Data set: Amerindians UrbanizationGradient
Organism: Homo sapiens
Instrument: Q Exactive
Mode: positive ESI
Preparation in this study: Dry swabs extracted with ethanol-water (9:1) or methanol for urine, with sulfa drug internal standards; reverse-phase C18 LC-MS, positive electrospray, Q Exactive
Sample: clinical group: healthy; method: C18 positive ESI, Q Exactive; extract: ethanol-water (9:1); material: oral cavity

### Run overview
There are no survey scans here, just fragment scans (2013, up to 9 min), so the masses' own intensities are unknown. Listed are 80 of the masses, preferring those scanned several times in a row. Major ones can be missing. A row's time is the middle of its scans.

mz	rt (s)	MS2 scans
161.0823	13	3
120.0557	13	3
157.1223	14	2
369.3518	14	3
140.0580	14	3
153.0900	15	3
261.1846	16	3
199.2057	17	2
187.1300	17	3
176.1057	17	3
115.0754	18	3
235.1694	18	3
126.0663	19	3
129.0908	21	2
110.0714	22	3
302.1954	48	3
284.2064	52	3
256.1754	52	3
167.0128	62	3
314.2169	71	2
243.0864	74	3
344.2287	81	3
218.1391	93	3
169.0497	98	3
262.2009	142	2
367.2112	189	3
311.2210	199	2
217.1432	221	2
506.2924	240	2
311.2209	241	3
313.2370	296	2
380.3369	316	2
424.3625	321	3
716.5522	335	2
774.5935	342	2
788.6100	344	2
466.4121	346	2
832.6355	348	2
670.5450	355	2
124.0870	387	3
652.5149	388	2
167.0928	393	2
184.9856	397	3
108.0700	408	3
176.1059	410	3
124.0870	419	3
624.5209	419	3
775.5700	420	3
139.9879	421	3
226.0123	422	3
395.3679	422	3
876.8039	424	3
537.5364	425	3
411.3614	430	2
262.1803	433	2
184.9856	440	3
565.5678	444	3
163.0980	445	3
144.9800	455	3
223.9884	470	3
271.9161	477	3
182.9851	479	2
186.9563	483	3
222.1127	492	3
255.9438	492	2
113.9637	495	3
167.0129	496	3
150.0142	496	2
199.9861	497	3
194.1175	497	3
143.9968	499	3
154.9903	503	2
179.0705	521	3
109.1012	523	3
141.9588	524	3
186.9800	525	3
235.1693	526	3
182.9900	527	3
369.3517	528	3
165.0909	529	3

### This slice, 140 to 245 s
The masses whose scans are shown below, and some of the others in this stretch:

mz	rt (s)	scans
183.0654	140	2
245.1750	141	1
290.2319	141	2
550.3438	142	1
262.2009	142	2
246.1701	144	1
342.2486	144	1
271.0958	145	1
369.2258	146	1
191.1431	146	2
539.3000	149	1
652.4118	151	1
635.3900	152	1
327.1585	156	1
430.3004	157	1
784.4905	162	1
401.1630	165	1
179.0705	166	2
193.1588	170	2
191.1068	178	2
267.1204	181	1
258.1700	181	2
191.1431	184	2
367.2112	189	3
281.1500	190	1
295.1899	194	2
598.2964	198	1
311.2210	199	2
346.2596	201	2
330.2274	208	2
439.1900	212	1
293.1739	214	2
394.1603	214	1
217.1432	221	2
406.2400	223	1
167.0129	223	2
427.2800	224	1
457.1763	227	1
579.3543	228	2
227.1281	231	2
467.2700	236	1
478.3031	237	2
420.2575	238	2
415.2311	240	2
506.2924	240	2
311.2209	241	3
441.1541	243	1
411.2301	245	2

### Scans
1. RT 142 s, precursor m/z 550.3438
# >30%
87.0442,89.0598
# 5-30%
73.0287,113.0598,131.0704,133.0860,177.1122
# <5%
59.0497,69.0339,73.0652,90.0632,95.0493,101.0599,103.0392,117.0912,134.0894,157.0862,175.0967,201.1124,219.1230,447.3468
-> Ion C23H52NO13+, likely [M+NH4]+ of C23H48O13; structure open.
Annotated peaks:
- m/z 177.1122 C8H17O4+
- m/z 175.0967 C8H15O4+
- m/z 157.0862 C8H13O3+
- m/z 133.0860 C6H13O3+
- m/z 131.0704 C6H11O3+
- m/z 113.0598 C6H9O2+
- m/z 95.0493 C6H7O+
- m/z 89.0598 C4H9O2+
- m/z 87.0442 C4H7O2+
- m/z 73.0652 C4H9O+
- m/z 73.0287 C3H5O2+

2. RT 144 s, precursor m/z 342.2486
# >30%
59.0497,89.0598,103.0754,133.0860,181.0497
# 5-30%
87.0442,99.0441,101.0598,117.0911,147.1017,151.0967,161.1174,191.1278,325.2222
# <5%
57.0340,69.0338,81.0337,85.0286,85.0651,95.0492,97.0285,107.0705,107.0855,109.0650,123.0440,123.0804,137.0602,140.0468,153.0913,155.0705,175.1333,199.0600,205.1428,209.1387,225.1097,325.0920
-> Ion C15H36NO7+, likely [M+NH4]+ of C15H32O7; structure open.
Annotated peaks:
- m/z 325.2222 C15H33O7+
- m/z 209.1387 C9H21O5+
- m/z 161.1174 C8H17O3+
- m/z 155.0705 C8H11O3+
- m/z 151.0967 C6H15O4+
- m/z 147.1017 C7H15O3+
- m/z 133.0860 C6H13O3+
- m/z 117.0911 C6H13O2+
- m/z 109.0650 C7H9O+
- m/z 103.0754 C5H11O2+
- m/z 101.0598 C5H9O2+
- m/z 99.0441 C5H7O2+
- m/z 97.0285 C5H5O2+
- m/z 89.0598 C4H9O2+
- m/z 87.0442 C4H7O2+
- m/z 59.0497 C3H7O+

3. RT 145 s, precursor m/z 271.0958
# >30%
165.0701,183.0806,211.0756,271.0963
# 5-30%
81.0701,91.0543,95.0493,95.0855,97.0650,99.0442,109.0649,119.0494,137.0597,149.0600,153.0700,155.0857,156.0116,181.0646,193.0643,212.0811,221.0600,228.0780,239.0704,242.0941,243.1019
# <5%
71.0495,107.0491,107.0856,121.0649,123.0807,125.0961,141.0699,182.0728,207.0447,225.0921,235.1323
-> Tentatively COc1cc(C=Cc2ccc(O)c(C=O)c2)ccc1O or a related isomer (C16H14O4, [M+H]+). Likely class: Stilbenes.
Chance of each structure for C16H14O4 [M+H]+:
- COc1cc(C=Cc2ccc(O)c(C=O)c2)ccc1O, p=0.12
- COc1cc(C=Cc2ccc(O)cc2)cc(C=O)c1O (in silico), p=0.05
- not listed, p=0.83
Annotated peaks:
- m/z 271.0963 C16H15O4+ precursor
- m/z 243.1019 C15H15O3+
- m/z 242.0941 C15H14O3+•
- m/z 239.0704 C15H11O3+
- m/z 228.0780 C14H12O3+•
- m/z 225.0921 C15H13O2+
- m/z 221.0600 C15H9O2+
- m/z 211.0756 C14H11O2+
- m/z 193.0643 C14H9O+
- m/z 183.0806 C13H11O+
- m/z 181.0646 C13H9O+
- m/z 165.0701 C13H9+
- m/z 155.0857 C12H11+
- m/z 153.0700 C12H9+
- m/z 149.0600 C9H9O2+
- m/z 141.0699 C11H9+
- m/z 137.0597 C8H9O2+
- m/z 123.0807 C8H11O+
- m/z 121.0649 C8H9O+
- m/z 119.0494 C8H7O+
- m/z 109.0649 C7H9O+
- m/z 107.0856 C8H11+
- m/z 107.0491 C7H7O+
- m/z 99.0442 C5H7O2+
- m/z 97.0650 C6H9O+
- m/z 95.0493 C6H7O+
- m/z 91.0543 C7H7+
- m/z 81.0701 C6H9+
- m/z 71.0495 C4H7O+

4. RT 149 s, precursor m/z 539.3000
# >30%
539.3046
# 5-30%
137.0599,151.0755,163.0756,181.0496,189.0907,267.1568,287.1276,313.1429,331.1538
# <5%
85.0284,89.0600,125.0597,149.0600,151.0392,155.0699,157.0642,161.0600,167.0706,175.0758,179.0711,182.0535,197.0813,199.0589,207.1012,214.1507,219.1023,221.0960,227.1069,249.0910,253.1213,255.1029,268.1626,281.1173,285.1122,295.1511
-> Formula candidates: C32H43O7+ 0.84. Under C32H43O7+: peaks explained: 331.1538 C19H23O5+, 313.1429 C19H21O4+, 287.1276 C17H19O4+, 285.1122 C17H17O4+, 281.1173 C18H17O3+, 255.1029 C16H15O3+, 249.0910 C17H13O2+, 227.1069 C15H15O2+, 219.1023 C13H15O3+, 207.1012 C12H15O3+, 189.0907 C12H13O2+, 181.0496 C9H9O4+, 163.0756 C10H11O2+, 151.0755 C9H11O2+, 151.0392 C8H7O3+, 149.0600 C9H9O2+, 137.0599 C8H9O2+, 85.0284 C4H5O2+. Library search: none.

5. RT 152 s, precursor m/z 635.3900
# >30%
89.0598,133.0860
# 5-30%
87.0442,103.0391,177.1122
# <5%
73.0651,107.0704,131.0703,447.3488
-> Low-mass fragments fit 133.0860 C6H13O3+, 103.0391 C4H7O3+, 89.0598 C4H9O2+, 87.0442 C4H7O2+. Formula candidates: C34H55N2O9+ 0.39. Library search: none.

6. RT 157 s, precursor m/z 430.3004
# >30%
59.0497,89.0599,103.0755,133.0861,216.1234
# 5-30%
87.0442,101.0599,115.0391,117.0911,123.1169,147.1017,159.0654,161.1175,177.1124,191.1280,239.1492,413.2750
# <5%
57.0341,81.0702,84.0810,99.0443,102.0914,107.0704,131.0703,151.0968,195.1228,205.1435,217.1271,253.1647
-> Tentative composition C19H44NO9+. Likely class: Organooxygen compounds.
Annotated peaks:
- m/z 413.2750 C19H41O9+
- m/z 239.1492 C10H23O6+
- m/z 216.1234 C10H18NO4+
- m/z 205.1435 C10H21O4+
- m/z 191.1280 C9H19O4+
- m/z 177.1124 C8H17O4+
- m/z 161.1175 C8H17O3+
- m/z 159.0654 C7H11O4+
- m/z 147.1017 C7H15O3+
- m/z 133.0861 C6H13O3+
- m/z 123.1169 C9H15+
- m/z 117.0911 C6H13O2+
- m/z 115.0391 C5H7O3+
- m/z 103.0755 C5H11O2+
- m/z 101.0599 C5H9O2+
- m/z 89.0599 C4H9O2+
- m/z 87.0442 C4H7O2+
- m/z 81.0702 C6H9+
- m/z 59.0497 C3H7O+

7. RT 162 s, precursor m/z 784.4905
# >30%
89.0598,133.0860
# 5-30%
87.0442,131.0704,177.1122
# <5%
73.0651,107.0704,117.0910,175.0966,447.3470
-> [M+NH4]+ of C34H70O18, probably HO-PEG17-OH, OCCOCCOCCOCCOCCOCCOCCOCCOCCOCCOCCOCCOCCOCCOCCOCCOCCO. Likely class: Organooxygen compounds.
Chance of each structure for C34H70O18 [M+NH4]+:
- HO-PEG17-OH, OCCOCCOCCOCCOCCOCCOCCOCCOCCOCCOCCOCCOCCOCCOCCOCCOCCO, p=0.87
- not listed, p=0.13
Annotated peaks:
- m/z 177.1122 C8H17O4+ (*CCOCCOCCOCCO)
- m/z 133.0860 C6H13O3+ (*CCOCCOCCO)
- m/z 131.0704 C6H11O3+
- m/z 89.0598 C4H9O2+ (*CCOCCO)
- m/z 87.0442 C4H7O2+

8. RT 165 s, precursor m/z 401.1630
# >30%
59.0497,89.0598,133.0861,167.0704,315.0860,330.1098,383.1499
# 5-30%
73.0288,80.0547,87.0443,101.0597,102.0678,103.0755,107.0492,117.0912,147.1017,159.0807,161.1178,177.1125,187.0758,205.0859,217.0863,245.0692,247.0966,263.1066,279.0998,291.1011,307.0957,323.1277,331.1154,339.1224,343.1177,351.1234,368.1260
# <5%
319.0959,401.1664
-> Probably not a sample metabolite as such: calcium adduct ion, CaC16H29N2O7+.

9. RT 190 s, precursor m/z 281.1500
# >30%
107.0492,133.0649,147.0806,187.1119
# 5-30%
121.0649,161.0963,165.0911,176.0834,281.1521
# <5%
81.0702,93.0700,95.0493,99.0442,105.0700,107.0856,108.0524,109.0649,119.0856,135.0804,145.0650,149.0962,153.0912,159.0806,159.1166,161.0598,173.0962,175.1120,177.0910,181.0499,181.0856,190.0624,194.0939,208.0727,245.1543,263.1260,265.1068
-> Low-mass fragments fit 121.0649 C8H9O+, 107.0492 C7H7O+. No confident formula. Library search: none.

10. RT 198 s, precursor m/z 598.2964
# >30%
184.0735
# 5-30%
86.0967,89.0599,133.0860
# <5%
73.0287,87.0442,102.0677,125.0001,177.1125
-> Low-mass fragments fit 133.0860 C6H13O3+, 89.0599 C4H9O2+, 86.0967 C5H12N+. Formula candidates: C28H44N3O11+ 0.12. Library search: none.

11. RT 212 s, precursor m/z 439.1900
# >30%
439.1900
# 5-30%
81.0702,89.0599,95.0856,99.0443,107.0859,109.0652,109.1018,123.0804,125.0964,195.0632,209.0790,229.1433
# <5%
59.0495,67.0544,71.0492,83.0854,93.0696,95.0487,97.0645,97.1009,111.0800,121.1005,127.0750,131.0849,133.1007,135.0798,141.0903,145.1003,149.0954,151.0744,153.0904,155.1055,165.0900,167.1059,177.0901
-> Low-mass fragments fit 133.1007 C10H13+, 125.0964 C8H13O+, 123.0804 C8H11O+, 109.1018 C8H13+, 109.0652 C7H9O+, 107.0859 C8H11+, 99.0443 C5H7O2+, 97.1009 C7H13+, 95.0856 C7H11+, 93.0696 C7H9+, 89.0599 C4H9O2+, 83.0854 C6H11+, 81.0702 C6H9+, 71.0492 C4H7O+, 67.0544 C5H7+, 59.0495 C3H7O+. No confident formula. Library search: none.

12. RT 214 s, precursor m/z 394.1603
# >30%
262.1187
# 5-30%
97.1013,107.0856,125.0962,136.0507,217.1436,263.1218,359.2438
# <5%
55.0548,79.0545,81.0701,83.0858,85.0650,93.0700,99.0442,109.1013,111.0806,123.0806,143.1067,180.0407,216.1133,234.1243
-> Tentative composition C18H24N3O7+.
Annotated peaks:
- m/z 262.1187 C13H16N3O3+
- m/z 136.0507 C6H6N3O+
- m/z 125.0962 C8H13O+
- m/z 107.0856 C8H11+
- m/z 97.1013 C7H13+
- m/z 83.0858 C6H11+

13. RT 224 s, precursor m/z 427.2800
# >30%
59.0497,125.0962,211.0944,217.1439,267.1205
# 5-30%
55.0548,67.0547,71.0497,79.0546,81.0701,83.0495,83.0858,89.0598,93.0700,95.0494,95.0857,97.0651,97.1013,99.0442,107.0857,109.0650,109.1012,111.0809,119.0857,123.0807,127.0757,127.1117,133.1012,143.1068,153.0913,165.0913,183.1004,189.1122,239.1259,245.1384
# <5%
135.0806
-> Low-mass fragments fit 143.1068 C8H15O2+, 133.1012 C10H13+, 127.1117 C8H15O+, 127.0757 C7H11O2+, 125.0962 C8H13O+, 123.0807 C8H11O+, 119.0857 C9H11+, 111.0809 C7H11O+, 109.1012 C8H13+, 109.0650 C7H9O+, 107.0857 C8H11+, 99.0442 C5H7O2+, 97.1013 C7H13+, 97.0651 C6H9O+, 95.0857 C7H11+, 95.0494 C6H7O+, 93.0700 C7H9+, 89.0598 C4H9O2+, 83.0858 C6H11+, 83.0495 C5H7O+, 81.0701 C6H9+, 79.0546 C6H7+, 71.0497 C4H7O+, 67.0547 C5H7+, 59.0497 C3H7O+, 55.0548 C4H7+. No confident formula. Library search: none.

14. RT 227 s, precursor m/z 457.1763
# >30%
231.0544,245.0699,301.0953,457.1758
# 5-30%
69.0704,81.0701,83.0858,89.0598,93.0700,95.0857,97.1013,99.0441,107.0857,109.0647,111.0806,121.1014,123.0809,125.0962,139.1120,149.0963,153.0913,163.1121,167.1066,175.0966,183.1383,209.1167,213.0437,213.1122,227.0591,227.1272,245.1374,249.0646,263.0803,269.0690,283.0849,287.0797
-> Tentative composition C22H26ClN6O3+. Another ion of the same compound would help confirm this.
Annotated peaks:
- m/z 457.1758 C22H26ClN6O3+ precursor
- m/z 301.0953 C14H14ClN6+
- m/z 283.0849 C13H16ClN2O3+
- m/z 269.0690 C12H14ClN2O3+
- m/z 263.0803 C11H12ClN6+
- m/z 249.0646 C10H10ClN6+
- m/z 227.0591 C10H12ClN2O2+
- m/z 213.1122 C6H18ClN4O2+
- m/z 213.0437 C9H10ClN2O2+
- m/z 183.1383 C11H19O2+
- m/z 163.1121 C11H15O+
- m/z 149.0963 C10H13O+
- m/z 139.1120 C9H15O+
- m/z 125.0962 C8H13O+
- m/z 123.0809 C8H11O+
- m/z 111.0806 C7H11O+
- m/z 109.0647 C7H9O+
- m/z 107.0857 C8H11+
- m/z 99.0441 C5H7O2+
- m/z 97.1013 C7H13+
- m/z 95.0857 C7H11+
- m/z 93.0700 C7H9+
- m/z 83.0858 C6H11+
- m/z 81.0701 C6H9+
- m/z 69.0704 C5H9+

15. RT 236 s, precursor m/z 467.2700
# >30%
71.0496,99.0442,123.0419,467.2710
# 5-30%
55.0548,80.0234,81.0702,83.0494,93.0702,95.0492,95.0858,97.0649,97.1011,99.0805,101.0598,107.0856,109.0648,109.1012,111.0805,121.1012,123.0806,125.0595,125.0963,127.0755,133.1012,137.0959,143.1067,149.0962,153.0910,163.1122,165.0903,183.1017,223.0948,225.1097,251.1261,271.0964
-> Low-mass fragments fit 163.1122 C11H15O+, 149.0962 C10H13O+, 143.1067 C8H15O2+, 133.1012 C10H13+, 127.0755 C7H11O2+, 125.0963 C8H13O+, 123.0806 C8H11O+, 111.0805 C7H11O+, 109.1012 C8H13+, 109.0648 C7H9O+, 107.0856 C8H11+, 101.0598 C5H9O2+, 99.0805 C6H11O+, 99.0442 C5H7O2+, 97.1011 C7H13+, 97.0649 C6H9O+, 95.0858 C7H11+, 95.0492 C6H7O+, 93.0702 C7H9+, 83.0494 C5H7O+, 81.0702 C6H9+, 71.0496 C4H7O+, 55.0548 C4H7+. No confident formula. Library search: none.

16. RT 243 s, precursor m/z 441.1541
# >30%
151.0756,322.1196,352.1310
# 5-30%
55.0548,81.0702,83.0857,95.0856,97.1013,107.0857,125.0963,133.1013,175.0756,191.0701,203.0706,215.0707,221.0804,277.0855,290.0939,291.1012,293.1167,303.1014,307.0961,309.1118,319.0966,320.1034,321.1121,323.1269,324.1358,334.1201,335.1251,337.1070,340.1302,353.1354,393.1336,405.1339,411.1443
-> Tentative composition C24H25O8+.
Annotated peaks:
- m/z 411.1443 C23H23O7+
- m/z 405.1339 C24H21O6+
- m/z 393.1336 C23H21O6+
- m/z 352.1310 C21H20O5+•
- m/z 337.1070 C20H17O5+
- m/z 334.1201 C21H18O4+•
- m/z 323.1269 C20H19O4+
- m/z 322.1196 C20H18O4+•
- m/z 321.1121 C20H17O4+
- m/z 319.0966 C20H15O4+
- m/z 309.1118 C19H17O4+
- m/z 307.0961 C19H15O4+
- m/z 303.1014 C20H15O3+
- m/z 293.1167 C19H17O3+
- m/z 291.1012 C19H15O3+
- m/z 277.0855 C18H13O3+
- m/z 221.0804 C12H13O4+
- m/z 215.0707 C13H11O3+
- m/z 203.0706 C12H11O3+
- m/z 191.0701 C11H11O3+
- m/z 175.0756 C11H11O2+
- m/z 151.0756 C9H11O2+
- m/z 133.1013 C10H13+
- m/z 125.0963 C8H13O+
- m/z 107.0857 C8H11+
- m/z 97.1013 C7H13+
- m/z 95.0856 C7H11+
- m/z 83.0857 C6H11+
- m/z 81.0702 C6H9+
- m/z 55.0548 C4H7+

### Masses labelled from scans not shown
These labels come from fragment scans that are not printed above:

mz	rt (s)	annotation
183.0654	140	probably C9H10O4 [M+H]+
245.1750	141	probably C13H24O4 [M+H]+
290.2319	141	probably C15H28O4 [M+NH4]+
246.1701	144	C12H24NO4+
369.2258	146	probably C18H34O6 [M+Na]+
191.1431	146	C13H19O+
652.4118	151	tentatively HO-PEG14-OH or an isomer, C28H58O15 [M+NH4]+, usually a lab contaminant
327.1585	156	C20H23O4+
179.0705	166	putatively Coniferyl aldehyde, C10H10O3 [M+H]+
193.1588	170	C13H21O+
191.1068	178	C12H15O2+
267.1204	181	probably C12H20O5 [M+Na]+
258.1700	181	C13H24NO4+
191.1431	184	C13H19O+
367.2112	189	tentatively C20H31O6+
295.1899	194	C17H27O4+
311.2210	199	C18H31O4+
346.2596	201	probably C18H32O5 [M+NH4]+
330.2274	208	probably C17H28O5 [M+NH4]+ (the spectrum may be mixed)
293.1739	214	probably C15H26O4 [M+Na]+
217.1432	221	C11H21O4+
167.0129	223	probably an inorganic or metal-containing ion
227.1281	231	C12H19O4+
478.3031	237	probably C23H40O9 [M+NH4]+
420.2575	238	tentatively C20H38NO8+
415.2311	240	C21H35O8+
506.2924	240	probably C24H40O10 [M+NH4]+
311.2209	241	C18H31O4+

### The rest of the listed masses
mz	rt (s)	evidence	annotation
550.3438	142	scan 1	probably C23H48O13 [M+NH4]+
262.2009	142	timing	probably [M+NH4]+ of the molecule that gives 245.1750 (C13H24O4)
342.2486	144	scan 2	probably C15H32O7 [M+NH4]+
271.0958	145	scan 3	tentatively COc1cc(C=Cc2ccc(O)c(C=O)c2)ccc1O or an isomer, C16H14O4 [M+H]+
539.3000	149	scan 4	unknown
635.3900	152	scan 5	unknown
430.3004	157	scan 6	tentatively C19H44NO9+
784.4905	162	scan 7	likely HO-PEG17-OH, C34H70O18 [M+NH4]+, usually a lab contaminant
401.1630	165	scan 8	probably a calcium adduct ion
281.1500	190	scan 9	unknown
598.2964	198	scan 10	unknown
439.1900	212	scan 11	unknown
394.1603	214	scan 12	tentatively C18H24N3O7+
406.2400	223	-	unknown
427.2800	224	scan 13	unknown
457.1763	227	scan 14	tentatively C22H26ClN6O3+
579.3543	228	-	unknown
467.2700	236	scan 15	unknown
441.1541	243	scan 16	tentatively C24H25O8+
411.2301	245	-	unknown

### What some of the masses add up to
- At 141 s, 2 masses probably come from one molecule, C13H24O4: 245.1750 [M+H]+ and 262.2009 [M+NH4]+.